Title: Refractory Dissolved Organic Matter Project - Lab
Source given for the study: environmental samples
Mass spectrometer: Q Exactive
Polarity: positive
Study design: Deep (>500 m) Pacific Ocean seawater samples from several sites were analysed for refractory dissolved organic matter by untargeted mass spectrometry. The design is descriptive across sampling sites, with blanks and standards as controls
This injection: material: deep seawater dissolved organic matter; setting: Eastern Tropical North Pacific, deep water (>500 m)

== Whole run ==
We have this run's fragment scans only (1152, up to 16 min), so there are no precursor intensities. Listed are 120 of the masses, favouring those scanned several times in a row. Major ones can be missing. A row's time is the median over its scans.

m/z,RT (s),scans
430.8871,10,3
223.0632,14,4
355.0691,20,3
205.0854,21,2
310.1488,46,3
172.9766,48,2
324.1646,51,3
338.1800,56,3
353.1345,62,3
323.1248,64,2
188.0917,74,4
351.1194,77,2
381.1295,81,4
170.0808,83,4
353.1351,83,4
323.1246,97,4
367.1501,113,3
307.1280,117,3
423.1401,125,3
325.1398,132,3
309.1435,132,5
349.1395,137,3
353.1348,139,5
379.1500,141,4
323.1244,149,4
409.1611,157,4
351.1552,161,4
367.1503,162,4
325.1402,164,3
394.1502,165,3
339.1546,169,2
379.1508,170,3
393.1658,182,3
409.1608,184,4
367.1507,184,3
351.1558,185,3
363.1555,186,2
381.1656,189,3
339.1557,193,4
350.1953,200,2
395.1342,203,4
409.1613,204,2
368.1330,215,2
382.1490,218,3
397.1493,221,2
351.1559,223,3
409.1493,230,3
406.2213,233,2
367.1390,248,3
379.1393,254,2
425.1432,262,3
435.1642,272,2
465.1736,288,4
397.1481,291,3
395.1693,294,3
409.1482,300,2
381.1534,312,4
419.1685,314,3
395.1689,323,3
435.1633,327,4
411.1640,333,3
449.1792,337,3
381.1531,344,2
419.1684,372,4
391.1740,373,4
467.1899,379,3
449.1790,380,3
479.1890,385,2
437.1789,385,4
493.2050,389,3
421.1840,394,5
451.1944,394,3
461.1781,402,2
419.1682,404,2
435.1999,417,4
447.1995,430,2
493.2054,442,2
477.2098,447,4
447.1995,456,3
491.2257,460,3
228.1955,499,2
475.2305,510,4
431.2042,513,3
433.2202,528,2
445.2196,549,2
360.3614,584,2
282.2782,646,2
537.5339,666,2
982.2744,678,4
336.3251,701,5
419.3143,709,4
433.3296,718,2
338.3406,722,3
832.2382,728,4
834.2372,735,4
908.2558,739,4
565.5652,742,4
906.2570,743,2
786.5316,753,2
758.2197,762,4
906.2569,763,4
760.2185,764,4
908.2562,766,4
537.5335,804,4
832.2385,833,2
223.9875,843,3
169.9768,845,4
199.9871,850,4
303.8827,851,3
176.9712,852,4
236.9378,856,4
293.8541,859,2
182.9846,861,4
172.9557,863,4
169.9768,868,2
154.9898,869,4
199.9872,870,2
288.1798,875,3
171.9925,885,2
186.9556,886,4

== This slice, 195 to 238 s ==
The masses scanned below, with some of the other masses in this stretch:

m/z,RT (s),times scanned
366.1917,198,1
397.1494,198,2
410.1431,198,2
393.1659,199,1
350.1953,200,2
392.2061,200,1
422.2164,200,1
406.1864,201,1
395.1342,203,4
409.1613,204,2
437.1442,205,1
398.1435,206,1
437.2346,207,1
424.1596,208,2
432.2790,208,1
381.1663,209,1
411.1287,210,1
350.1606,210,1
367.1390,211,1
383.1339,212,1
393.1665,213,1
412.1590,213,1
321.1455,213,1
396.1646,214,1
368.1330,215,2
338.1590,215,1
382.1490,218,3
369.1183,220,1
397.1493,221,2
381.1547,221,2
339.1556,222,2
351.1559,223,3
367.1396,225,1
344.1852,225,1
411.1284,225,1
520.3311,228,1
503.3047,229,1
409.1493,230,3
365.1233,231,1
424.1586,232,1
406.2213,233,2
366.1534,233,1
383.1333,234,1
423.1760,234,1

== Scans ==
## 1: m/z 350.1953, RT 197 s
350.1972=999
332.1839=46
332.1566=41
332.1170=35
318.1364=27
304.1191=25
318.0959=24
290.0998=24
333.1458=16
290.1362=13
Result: Mass differences fit H2O to 332.1839.

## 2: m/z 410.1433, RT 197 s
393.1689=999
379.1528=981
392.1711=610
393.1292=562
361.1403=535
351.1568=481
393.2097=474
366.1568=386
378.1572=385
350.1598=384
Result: Unassigned.

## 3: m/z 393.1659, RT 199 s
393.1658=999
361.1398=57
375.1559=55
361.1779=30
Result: Ion formula probably C22H26NaO5+. Confidence 0.69.

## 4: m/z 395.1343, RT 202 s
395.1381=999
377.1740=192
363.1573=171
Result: Ion formula probably C19H23O9+. This scan alone may not settle the call.

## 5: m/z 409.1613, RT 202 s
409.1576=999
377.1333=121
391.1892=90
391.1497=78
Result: Ion formula probably C22H26NaO6+. Confidence 0.90.

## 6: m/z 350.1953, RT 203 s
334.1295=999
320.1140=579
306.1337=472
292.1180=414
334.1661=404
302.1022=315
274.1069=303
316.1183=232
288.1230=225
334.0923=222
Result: Ion formula probably C19H28NO5+. Some main peaks are unassigned, so the spectrum may be mixed.

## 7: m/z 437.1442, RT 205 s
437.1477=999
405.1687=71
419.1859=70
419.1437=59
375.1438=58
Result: Ion formula probably C21H25O10+. This scan alone may not settle the call.

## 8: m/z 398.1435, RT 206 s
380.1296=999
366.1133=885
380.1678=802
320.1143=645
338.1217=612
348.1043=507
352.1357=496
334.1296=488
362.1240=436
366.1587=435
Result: Mass differences fit C2H4O2 to 338.1217.

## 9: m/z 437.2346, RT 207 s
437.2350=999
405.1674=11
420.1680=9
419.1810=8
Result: The ion is C18H38NaO10+. Another ion of the same compound would help confirm this.

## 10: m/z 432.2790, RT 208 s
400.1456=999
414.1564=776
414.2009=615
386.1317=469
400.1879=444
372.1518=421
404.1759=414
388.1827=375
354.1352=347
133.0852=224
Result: The ion is C18H42NO10+. This scan alone may not settle the call.

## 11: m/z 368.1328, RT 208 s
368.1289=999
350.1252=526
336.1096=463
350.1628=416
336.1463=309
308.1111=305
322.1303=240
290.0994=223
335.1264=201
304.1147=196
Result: Mass differences fit C2H4O2 to 308.1111.

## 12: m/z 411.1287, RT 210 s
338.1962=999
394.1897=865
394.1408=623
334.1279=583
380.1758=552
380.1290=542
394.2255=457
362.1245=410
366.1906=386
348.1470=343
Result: Ion formula probably C19H23O10+. This scan alone may not settle the call.

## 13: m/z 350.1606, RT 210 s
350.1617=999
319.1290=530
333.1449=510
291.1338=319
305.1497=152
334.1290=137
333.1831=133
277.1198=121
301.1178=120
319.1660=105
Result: Unknown.

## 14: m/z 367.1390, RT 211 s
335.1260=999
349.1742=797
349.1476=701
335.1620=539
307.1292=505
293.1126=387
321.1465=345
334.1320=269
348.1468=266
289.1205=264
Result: Likely metal adduct ion. Confidence 0.51.

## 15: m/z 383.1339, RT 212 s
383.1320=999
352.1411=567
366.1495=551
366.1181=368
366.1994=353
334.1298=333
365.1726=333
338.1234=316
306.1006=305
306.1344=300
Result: Likely metal adduct ion. Confidence 0.54.

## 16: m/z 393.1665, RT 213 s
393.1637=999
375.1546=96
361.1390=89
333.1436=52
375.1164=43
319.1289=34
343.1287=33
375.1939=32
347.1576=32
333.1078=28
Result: Ion formula probably C22H26NaO5+. This scan alone may not settle the call. Confidence 0.72.

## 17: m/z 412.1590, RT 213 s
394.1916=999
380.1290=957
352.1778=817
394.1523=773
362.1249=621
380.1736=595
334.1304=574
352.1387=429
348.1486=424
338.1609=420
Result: Ion formula probably C19H26NO9+.

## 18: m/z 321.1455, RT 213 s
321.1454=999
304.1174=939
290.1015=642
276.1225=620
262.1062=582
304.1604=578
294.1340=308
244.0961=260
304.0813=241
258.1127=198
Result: Ion formula probably C16H21N2O5+. Confidence 0.65.

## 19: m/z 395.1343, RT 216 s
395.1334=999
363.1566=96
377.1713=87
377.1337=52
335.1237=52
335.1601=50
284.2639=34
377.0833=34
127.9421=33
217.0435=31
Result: Ion formula probably C19H23O9+. This scan alone may not settle the call.

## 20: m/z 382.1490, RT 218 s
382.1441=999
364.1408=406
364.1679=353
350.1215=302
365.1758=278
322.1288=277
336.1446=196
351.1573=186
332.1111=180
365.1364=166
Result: Mass differences fit CH4O to 350.1215.

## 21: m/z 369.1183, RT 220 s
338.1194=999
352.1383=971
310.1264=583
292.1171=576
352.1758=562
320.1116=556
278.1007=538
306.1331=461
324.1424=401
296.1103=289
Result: Ion formula probably C17H21O9+. This scan alone may not settle the call.

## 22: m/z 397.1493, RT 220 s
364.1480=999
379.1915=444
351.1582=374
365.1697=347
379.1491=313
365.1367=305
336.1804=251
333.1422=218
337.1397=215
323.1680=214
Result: Likely metal adduct ion. This scan alone may not settle the call. Confidence 0.69.

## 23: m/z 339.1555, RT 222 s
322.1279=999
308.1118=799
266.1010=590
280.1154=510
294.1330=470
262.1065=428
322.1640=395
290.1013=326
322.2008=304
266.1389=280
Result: Likely metal adduct ion. Confidence 0.58.

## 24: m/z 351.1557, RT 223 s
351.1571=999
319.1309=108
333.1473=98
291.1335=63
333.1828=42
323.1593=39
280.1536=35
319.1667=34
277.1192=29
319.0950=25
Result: Likely metal adduct ion. Confidence 0.54.

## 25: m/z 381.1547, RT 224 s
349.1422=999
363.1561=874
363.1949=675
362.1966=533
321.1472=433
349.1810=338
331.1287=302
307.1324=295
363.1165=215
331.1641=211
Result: Ion formula probably C19H25O8+. This scan alone may not settle the call.

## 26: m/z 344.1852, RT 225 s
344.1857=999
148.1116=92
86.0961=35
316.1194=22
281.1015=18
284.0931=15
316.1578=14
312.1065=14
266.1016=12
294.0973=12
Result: The ion is C20H26NO4+. This scan alone may not settle the call.

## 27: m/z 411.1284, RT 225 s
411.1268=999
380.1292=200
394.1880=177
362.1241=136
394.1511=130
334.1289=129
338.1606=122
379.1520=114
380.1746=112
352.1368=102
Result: Ion formula probably C19H23O10+. This scan alone may not settle the call.

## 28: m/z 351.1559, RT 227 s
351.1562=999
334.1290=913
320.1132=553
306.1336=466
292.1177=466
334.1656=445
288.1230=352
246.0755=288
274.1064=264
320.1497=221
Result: Ion formula probably C20H24NaO4+. This scan alone may not settle the call.

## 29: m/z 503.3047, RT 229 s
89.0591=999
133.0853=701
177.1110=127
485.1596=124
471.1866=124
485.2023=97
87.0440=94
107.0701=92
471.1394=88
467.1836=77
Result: [M+H]+ of C22H46O12, probably undecaethylene glycol, OCCOCCOCCOCCOCCOCCOCCOCCOCCOCCOCCO. Confidence 0.85. Class: Organooxygen compounds.
Chance of each structure for C22H46O12 [M+H]+:
  undecaethylene glycol, OCCOCCOCCOCCOCCOCCOCCOCCOCCOCCOCCO: 0.85
  other: 0.15

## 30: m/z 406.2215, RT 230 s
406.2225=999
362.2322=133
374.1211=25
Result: Ion formula probably C22H32NO6+. This scan alone may not settle the call. Confidence 0.70.

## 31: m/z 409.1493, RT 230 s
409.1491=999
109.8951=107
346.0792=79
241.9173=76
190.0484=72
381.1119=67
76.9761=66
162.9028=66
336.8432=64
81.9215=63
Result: Ion formula probably C20H25O9+. This scan alone may not settle the call.

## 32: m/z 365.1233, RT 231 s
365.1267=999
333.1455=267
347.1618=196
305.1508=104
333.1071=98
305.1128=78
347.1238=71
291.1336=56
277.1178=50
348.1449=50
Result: Ion formula probably C18H21O8+. This scan alone may not settle the call.

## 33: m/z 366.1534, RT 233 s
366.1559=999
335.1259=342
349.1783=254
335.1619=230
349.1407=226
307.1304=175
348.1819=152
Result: Ion formula probably C18H24NO7+. This scan alone may not settle the call.

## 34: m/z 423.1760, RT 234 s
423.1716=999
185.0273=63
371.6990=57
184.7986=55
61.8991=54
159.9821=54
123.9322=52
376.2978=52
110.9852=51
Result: Ion formula probably C20H27N2O8+. This scan alone may not settle the call.

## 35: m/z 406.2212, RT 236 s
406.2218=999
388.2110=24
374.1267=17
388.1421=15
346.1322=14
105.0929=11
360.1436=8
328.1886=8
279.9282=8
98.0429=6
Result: Ion formula probably C22H32NO6+.

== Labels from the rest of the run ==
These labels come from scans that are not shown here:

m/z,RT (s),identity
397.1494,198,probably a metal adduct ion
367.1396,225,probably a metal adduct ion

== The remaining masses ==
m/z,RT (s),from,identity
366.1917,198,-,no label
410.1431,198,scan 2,no label
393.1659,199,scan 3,tentatively C22H26NaO5+
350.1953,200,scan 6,tentatively C19H28NO5+ (the spectrum may be mixed)
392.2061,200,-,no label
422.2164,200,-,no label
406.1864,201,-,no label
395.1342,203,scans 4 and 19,tentatively C19H23O9+
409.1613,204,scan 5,tentatively C22H26NaO6+
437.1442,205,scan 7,tentatively C21H25O10+
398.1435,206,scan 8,no label
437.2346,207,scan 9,probably C18H38NaO10+
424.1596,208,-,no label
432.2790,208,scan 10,probably C18H42NO10+
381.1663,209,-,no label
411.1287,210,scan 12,tentatively C19H23O10+
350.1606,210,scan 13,no label
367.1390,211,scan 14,probably a metal adduct ion
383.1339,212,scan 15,probably a metal adduct ion
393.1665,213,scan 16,tentatively C22H26NaO5+
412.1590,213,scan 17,tentatively C19H26NO9+
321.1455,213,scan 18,tentatively C16H21N2O5+
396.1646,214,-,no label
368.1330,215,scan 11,no label
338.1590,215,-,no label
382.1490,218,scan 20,no label
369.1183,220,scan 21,tentatively C17H21O9+
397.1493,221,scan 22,probably a metal adduct ion
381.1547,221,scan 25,tentatively C19H25O8+
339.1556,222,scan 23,probably a metal adduct ion
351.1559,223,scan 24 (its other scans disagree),probably a metal adduct ion
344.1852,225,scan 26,probably C20H26NO4+
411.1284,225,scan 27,tentatively C19H23O10+
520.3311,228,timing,"probably [M+NH4]+ of the molecule that gives 503.3047 (likely undecaethylene glycol), usually a lab contaminant"
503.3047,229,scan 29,"likely undecaethylene glycol, C22H46O12 [M+H]+, usually a lab contaminant"
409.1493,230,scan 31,tentatively C20H25O9+
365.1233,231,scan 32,tentatively C18H21O8+
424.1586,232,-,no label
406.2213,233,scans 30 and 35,tentatively C22H32NO6+
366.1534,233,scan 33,tentatively C18H24NO7+
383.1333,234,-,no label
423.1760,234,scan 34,tentatively C20H27N2O8+

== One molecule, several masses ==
- At 229 s, 2 masses probably come from one molecule, likely undecaethylene glycol (C22H46O12), usually a lab contaminant: 503.3047 [M+H]+ and 520.3311 [M+NH4]+.